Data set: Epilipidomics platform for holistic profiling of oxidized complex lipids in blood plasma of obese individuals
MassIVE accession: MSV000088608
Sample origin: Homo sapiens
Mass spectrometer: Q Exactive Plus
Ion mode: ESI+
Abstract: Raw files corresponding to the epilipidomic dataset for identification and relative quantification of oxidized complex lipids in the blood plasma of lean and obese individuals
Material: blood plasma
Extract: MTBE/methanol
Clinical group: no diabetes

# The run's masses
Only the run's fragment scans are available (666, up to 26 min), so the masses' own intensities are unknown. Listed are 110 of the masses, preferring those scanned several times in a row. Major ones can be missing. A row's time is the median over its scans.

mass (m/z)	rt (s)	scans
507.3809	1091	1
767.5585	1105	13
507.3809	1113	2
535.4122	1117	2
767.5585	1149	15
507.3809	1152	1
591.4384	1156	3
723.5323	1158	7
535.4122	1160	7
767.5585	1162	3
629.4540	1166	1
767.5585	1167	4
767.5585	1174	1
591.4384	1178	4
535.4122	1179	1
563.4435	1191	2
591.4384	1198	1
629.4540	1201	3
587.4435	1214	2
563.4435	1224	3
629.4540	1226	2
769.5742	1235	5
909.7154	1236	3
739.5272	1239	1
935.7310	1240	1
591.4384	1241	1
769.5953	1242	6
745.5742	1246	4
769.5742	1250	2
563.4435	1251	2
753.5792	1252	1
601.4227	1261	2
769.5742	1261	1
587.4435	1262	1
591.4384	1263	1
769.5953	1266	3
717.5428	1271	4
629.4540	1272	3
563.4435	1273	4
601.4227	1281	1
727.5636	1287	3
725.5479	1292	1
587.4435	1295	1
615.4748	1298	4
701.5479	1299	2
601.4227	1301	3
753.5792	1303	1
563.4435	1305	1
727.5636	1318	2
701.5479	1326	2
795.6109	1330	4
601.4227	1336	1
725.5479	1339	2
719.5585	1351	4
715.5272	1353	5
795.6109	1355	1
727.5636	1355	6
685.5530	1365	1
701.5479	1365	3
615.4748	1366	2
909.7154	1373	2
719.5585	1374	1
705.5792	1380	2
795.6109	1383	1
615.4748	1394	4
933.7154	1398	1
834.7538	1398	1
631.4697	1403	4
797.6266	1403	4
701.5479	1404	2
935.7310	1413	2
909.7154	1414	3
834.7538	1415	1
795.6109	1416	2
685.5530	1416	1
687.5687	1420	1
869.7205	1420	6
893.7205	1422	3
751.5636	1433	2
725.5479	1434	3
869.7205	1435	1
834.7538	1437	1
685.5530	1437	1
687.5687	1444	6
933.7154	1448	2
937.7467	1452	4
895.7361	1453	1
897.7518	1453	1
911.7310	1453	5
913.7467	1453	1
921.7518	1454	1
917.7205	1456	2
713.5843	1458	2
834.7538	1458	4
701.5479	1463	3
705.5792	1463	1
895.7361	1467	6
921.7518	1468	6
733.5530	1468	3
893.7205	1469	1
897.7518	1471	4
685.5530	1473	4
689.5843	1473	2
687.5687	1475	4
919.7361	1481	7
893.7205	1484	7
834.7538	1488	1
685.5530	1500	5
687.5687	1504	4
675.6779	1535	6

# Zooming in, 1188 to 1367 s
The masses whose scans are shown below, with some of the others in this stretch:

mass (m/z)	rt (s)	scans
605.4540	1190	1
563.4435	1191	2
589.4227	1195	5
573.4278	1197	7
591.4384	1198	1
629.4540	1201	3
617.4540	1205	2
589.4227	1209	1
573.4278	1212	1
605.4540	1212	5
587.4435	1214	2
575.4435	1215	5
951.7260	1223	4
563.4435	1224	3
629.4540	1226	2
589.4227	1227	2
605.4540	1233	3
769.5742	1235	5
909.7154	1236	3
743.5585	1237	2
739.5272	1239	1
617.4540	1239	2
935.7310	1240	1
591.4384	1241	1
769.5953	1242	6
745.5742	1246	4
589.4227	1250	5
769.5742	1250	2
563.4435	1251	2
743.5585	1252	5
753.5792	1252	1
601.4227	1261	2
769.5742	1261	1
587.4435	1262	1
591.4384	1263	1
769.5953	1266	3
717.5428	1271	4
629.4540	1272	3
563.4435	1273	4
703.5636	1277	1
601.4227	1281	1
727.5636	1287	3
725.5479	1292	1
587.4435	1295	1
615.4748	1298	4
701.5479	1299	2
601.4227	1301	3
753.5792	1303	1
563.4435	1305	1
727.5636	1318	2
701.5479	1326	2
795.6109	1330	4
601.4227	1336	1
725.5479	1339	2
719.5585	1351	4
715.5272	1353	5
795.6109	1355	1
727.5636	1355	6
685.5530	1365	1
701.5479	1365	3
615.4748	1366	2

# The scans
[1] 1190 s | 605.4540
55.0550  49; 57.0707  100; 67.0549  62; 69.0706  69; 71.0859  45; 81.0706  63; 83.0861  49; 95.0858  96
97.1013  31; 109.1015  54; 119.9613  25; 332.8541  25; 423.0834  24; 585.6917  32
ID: Tentatively the lipid PA O-30:1 (C33H65O7P, [M+H]+). This scan alone may not settle the call.
Annotated peaks: 55.0550 C4H7+ | 57.0707 C4H9+ | 67.0549 C5H7+ | 69.0706 C5H9+ | 71.0859 C5H11+ | 81.0706 C6H9+ | 83.0861 C6H11+ | 95.0858 C7H11+ | 97.1013 C7H13+ | 109.1015 C8H13+

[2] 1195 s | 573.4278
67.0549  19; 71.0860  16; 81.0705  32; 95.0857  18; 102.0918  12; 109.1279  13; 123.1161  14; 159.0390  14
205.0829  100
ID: Ion formula probably C37H58NaO3+. This scan alone may not settle the call.

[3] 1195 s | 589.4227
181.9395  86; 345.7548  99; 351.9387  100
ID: Ion formula probably C32H62O7P+. This scan alone may not settle the call.

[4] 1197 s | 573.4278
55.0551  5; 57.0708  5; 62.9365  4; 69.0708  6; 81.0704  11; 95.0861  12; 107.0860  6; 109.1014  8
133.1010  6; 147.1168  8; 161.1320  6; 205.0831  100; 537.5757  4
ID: Ion formula probably C37H58NaO3+.

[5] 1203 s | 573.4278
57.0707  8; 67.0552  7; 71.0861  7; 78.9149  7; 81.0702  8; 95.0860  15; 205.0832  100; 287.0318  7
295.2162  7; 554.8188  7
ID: Ion formula probably C37H58NaO3+. This scan alone may not settle the call.

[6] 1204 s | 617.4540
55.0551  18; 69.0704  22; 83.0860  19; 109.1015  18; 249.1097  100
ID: Ion formula probably C34H66O7P+. This scan alone may not settle the call.

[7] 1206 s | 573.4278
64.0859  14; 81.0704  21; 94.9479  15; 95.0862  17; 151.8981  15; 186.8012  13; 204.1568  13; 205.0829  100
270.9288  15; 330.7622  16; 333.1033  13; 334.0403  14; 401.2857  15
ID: Ion formula probably C37H58NaO3+. This scan alone may not settle the call. Some main peaks are unassigned, so the spectrum may be mixed.

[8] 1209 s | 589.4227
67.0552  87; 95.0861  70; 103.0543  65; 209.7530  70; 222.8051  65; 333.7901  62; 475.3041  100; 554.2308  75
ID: Ion formula probably C32H62O7P+. This scan alone may not settle the call.

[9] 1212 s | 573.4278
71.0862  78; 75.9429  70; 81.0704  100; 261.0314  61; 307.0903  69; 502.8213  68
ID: Ion formula probably C37H58NaO3+. This scan alone may not settle the call.

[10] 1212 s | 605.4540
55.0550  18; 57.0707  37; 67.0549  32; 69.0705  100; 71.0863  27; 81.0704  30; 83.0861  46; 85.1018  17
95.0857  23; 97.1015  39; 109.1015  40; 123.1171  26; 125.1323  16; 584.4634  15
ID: Formula candidates: C33H66O7P+, score 0.64. Top candidate: [M+H]+ of C33H65O7P. If C33H66O7P+: fragment formulas: 125.1323 C9H17+, 123.1171 C9H15+, 109.1015 C8H13+, 97.1015 C7H13+, 95.0857 C7H11+, 85.1018 C6H13+, 83.0861 C6H11+, 81.0704 C6H9+, 71.0863 C5H11+, 69.0705 C5H9+, 67.0549 C5H7+, 57.0707 C4H9+, 55.0550 C4H7+.

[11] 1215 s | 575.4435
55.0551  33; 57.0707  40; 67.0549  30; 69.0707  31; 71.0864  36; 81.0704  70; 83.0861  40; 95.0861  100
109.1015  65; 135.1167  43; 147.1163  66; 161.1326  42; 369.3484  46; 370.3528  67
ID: By mass alone: 109.1015 C8H13+, 95.0861 C7H11+, 83.0861 C6H11+, 81.0704 C6H9+, 67.0549 C5H7+.

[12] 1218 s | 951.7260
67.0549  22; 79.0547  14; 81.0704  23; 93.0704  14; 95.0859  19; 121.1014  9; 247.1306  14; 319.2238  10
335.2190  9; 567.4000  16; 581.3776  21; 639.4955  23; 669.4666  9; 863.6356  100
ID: Ion formula probably C57H100NaO9+.

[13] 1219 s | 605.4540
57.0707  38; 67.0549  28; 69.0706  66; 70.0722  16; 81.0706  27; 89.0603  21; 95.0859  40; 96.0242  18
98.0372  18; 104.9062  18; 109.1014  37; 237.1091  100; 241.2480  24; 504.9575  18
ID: By mass alone: 109.1014 C8H13+, 95.0859 C7H11+, 89.0603 C4H9O2+, 81.0706 C6H9+, 69.0706 C5H9+, 67.0549 C5H7+. Commonly read as 89.0603 (polyethylene glycol unit), though other structures fit.

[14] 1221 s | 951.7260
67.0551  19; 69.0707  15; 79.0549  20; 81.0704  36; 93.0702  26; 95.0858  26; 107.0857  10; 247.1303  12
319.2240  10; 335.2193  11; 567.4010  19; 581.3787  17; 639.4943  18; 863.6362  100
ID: Ion formula probably C57H100NaO9+.

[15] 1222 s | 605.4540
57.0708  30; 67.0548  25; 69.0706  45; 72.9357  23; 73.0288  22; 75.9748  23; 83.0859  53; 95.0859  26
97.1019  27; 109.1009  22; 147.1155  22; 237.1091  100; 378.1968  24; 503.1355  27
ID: By mass alone: 97.1019 C7H13+, 95.0859 C7H11+, 83.0859 C6H11+, 73.0288 C3H5O2+, 69.0706 C5H9+, 67.0548 C5H7+.

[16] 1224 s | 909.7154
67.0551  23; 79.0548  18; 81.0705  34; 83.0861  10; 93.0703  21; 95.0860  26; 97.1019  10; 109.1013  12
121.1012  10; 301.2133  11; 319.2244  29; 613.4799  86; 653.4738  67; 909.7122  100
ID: By mass alone: 109.1013 C8H13+, 97.1019 C7H13+, 95.0860 C7H11+, 93.0703 C7H9+, 83.0861 C6H11+, 81.0705 C6H9+, 79.0548 C6H7+.

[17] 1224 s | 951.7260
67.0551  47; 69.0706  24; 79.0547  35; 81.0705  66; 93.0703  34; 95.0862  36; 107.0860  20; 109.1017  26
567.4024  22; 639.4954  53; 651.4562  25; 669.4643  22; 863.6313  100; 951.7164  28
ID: Ion formula probably C57H100NaO9+.
Annotated peaks: 67.0551 C5H7+ | 69.0706 C5H9+ | 79.0547 C6H7+ | 81.0705 C6H9+ | 93.0703 C7H9+ | 95.0862 C7H11+ | 107.0860 C8H11+ | 109.1017 C8H13+

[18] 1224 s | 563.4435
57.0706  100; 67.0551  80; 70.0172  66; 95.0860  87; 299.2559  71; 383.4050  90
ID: Ion C36H60NaO3+, likely [M+Na]+ of C36H60O3; structure open. This scan alone may not settle the call.
Ranked candidates for C36H60O3 [M+Na]+: 12% CC(=O)CCCCCCC(=O)OC1CCC2(C)C(=CCC3C2CCC2(C)C(C(C)CCCC(C)C)CCC32)C1 | 11% CC(C)CCCC(C)C1CCC2C3CC=C4CC(OC(=O)CCCCCCCC=O)CCC4(C)C3CCC12C | 77% other
Annotated peaks: 57.0706 C4H9+ | 67.0551 C5H7+ | 95.0860 C7H11+

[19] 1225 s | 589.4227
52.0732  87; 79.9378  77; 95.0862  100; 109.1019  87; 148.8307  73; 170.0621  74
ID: Tentatively CCCCCCCCCCCCCC(=O)OCC(COP(=O)(O)OC)OC(=O)CCCCCCCCCCCCC or a related isomer (C32H63O8P, [M+H-H2O]+).

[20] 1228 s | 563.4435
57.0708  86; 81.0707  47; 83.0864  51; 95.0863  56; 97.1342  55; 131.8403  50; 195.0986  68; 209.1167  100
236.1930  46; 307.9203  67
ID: Ion formula probably C36H60NaO3+. This scan alone may not settle the call.

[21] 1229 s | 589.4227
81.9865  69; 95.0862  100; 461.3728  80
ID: Ion formula probably C32H62O7P+. This scan alone may not settle the call.

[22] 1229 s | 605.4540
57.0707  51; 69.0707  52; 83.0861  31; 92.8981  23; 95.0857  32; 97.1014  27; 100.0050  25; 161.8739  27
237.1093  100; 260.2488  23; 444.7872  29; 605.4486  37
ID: By mass alone: 97.1014 C7H13+, 95.0857 C7H11+, 83.0861 C6H11+.

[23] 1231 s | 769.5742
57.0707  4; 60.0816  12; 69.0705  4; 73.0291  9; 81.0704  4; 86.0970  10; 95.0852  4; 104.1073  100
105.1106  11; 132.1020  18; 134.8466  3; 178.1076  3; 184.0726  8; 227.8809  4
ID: By mass alone: 104.1073 C5H14NO+, 86.0970 C5H12N+, 73.0291 C3H5O2+. Commonly read as 104.1073 (choline), though other structures fit.

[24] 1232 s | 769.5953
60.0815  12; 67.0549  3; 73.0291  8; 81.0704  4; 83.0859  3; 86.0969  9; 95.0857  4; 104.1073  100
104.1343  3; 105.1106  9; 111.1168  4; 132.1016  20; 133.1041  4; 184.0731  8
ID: By mass alone: 104.1073 C5H14NO+, 86.0969 C5H12N+, 73.0291 C3H5O2+, 60.0815 C3H10N+. Commonly read as 104.1073 (choline), though other structures fit.

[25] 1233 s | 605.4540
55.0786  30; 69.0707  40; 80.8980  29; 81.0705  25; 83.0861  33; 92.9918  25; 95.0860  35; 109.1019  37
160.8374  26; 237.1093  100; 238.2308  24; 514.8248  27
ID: By mass alone: 109.1019 C8H13+, 95.0860 C7H11+, 83.0861 C6H11+, 81.0705 C6H9+.

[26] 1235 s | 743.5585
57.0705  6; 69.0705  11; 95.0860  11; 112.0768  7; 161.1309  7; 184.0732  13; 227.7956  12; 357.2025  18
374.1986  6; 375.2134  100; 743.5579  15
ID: By mass alone: 95.0860 C7H11+, 69.0705 C5H9+, 57.0705 C4H9+.

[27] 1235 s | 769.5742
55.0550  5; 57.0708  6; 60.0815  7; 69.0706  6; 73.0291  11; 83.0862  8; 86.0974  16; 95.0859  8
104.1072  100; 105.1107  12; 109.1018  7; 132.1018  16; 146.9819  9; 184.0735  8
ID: By mass alone: 109.1018 C8H13+, 104.1072 C5H14NO+, 95.0859 C7H11+, 83.0862 C6H11+, 73.0291 C3H5O2+, 69.0706 C5H9+. Commonly read as 104.1072 (choline), though other structures fit.

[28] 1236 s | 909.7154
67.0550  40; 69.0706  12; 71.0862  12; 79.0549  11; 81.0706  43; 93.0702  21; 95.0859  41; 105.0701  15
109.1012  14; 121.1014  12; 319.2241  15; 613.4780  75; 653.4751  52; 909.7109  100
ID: By mass alone: 121.1014 C9H13+, 109.1012 C8H13+, 105.0701 C8H9+, 95.0859 C7H11+, 93.0702 C7H9+, 81.0706 C6H9+, 79.0549 C6H7+, 71.0862 C5H11+, 69.0706 C5H9+.

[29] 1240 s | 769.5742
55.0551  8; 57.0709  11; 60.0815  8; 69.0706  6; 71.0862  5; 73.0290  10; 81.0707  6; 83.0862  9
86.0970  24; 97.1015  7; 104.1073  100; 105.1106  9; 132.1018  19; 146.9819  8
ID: By mass alone: 104.1073 C5H14NO+, 97.1015 C7H13+, 86.0970 C5H12N+, 83.0862 C6H11+, 81.0707 C6H9+, 73.0290 C3H5O2+, 71.0862 C5H11+, 69.0706 C5H9+. Commonly read as 104.1073 (choline), though other structures fit.

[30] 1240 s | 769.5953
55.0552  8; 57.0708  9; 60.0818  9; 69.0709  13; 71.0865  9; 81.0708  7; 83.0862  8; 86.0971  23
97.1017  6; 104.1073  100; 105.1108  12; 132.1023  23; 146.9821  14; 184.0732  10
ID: By mass alone: 132.1023 C6H14NO2+, 104.1073 C5H14NO+, 97.1017 C7H13+, 86.0971 C5H12N+, 83.0862 C6H11+. Commonly read as 104.1073 (choline), though other structures fit.

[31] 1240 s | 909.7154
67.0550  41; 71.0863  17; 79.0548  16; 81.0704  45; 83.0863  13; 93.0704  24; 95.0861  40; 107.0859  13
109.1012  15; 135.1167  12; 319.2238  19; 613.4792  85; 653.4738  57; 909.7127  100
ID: By mass alone: 109.1012 C8H13+, 107.0859 C8H11+, 95.0861 C7H11+, 93.0704 C7H9+, 83.0863 C6H11+, 81.0704 C6H9+, 79.0548 C6H7+, 71.0863 C5H11+, 67.0550 C5H7+.

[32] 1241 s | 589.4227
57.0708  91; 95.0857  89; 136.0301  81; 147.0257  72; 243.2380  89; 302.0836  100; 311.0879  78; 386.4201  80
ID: Ion formula probably C32H62O7P+. This scan alone may not settle the call.

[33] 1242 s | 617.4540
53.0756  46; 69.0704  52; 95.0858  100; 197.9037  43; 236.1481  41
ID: Probably PA 31:0, C34H67O8P, as [M+H-H2O]+.
Annotated peaks: 69.0704 C5H9+ | 95.0858 C7H11+

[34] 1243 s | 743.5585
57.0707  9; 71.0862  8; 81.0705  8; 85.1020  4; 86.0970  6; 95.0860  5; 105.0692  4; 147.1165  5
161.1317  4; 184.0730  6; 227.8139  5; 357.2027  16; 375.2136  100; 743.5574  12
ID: By mass alone: 95.0860 C7H11+, 86.0970 C5H12N+, 81.0705 C6H9+, 71.0862 C5H11+.

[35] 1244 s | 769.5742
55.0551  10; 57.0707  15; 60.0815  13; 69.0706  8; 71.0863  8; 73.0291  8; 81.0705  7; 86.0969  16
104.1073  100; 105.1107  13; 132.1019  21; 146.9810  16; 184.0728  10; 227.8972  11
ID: By mass alone: 104.1073 C5H14NO+, 86.0969 C5H12N+, 81.0705 C6H9+, 73.0291 C3H5O2+, 71.0863 C5H11+, 69.0706 C5H9+. Commonly read as 104.1073 (choline), though other structures fit.

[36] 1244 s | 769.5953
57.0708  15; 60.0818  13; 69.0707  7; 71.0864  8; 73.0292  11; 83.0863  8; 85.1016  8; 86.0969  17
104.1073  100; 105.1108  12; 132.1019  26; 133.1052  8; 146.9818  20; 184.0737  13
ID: By mass alone: 104.1073 C5H14NO+, 86.0969 C5H12N+, 85.1016 C6H13+, 83.0863 C6H11+. Commonly read as 104.1073 (choline), though other structures fit.

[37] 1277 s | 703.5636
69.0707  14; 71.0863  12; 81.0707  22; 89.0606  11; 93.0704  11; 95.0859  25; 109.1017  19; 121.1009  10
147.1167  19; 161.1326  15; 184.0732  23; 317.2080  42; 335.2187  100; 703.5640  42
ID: Ion formula probably C45H76NaO4+.
Annotated peaks: 69.0707 C5H9+ | 71.0863 C5H11+ | 81.0707 C6H9+ | 93.0704 C7H9+ | 95.0859 C7H11+ | 109.1017 C8H13+ | 121.1009 C9H13+ | 147.1167 C11H15+ | 161.1326 C12H17+ | 703.5640 C45H76NaO4+ (precursor)

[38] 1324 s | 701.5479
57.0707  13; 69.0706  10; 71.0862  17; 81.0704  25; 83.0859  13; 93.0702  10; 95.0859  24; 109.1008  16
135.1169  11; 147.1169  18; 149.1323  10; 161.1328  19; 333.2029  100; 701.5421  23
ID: Ion formula probably C45H74NaO4+.
Annotated peaks: 57.0707 C4H9+ | 69.0706 C5H9+ | 71.0862 C5H11+ | 81.0704 C6H9+ | 83.0859 C6H11+ | 93.0702 C7H9+ | 95.0859 C7H11+ | 109.1008 C8H13+ | 135.1169 C10H15+ | 147.1169 C11H15+ | 149.1323 C11H17+ | 161.1328 C12H17+

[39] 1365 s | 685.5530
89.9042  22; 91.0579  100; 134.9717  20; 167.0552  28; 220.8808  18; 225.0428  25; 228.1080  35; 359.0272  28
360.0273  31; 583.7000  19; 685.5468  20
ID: Ion formula probably C45H74NaO3+. Another ion of the same compound would help confirm this.

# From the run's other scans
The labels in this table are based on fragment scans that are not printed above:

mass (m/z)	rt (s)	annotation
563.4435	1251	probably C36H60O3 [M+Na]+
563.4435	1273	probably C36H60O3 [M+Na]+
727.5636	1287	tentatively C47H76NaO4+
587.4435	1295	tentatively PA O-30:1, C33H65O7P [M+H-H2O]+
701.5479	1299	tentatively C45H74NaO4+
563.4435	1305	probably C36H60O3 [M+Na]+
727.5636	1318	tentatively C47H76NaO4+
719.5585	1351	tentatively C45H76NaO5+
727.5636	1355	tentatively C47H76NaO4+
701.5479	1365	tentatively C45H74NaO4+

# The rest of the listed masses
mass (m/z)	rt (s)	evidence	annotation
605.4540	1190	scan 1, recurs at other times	tentatively PA O-30:1, C33H65O7P [M+H]+ (perhaps background, or a peak's tail)
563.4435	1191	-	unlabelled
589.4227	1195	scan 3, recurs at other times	tentatively C32H62O7P+ (perhaps background, or a peak's tail)
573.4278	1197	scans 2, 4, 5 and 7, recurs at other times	tentatively C37H58NaO3+ (perhaps background, or a peak's tail)
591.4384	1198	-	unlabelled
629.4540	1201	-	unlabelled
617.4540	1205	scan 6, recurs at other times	tentatively C34H66O7P+ (perhaps background, or a peak's tail)
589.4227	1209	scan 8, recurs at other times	tentatively C32H62O7P+ (perhaps background, or a peak's tail)
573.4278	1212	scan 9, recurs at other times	tentatively C37H58NaO3+ (perhaps background, or a peak's tail)
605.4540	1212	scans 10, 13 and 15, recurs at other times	unlabelled (perhaps background, or a peak's tail)
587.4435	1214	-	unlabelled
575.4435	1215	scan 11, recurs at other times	unlabelled (perhaps background, or a peak's tail)
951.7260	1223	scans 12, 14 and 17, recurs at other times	tentatively C57H100NaO9+ (perhaps background, or a peak's tail)
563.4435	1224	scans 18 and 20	probably C36H60O3 [M+Na]+
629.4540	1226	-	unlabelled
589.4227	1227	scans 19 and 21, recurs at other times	tentatively CCCCCCCCCCCCCC(=O)OCC(COP(=O)(O)OC)OC(=O)CCCCCCCCCCCCC or an isomer, C32H63O8P [M+H-H2O]+ (perhaps background, or a peak's tail)
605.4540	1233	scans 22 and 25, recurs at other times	unlabelled (perhaps background, or a peak's tail)
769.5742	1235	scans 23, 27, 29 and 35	unlabelled
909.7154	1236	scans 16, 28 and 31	unlabelled
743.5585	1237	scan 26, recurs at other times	unlabelled (perhaps background, or a peak's tail)
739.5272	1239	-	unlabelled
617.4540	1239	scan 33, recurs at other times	likely PA 31:0, C34H67O8P [M+H-H2O]+ (perhaps background, or a peak's tail)
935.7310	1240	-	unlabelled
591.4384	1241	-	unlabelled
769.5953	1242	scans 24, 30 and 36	unlabelled
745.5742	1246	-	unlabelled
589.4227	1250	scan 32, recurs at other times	tentatively C32H62O7P+ (perhaps background, or a peak's tail)
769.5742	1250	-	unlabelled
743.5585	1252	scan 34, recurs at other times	unlabelled (perhaps background, or a peak's tail)
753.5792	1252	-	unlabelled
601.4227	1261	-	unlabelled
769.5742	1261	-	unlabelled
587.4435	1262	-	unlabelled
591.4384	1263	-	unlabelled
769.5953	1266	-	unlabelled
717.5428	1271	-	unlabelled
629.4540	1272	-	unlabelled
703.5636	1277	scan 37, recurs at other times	tentatively C45H76NaO4+ (perhaps background, or a peak's tail)
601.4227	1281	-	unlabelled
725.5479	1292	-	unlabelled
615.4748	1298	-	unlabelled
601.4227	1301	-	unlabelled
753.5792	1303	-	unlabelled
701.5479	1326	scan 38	tentatively C45H74NaO4+
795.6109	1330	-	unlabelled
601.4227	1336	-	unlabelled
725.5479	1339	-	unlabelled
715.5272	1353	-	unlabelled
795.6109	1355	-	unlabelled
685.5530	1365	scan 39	tentatively C45H74NaO3+
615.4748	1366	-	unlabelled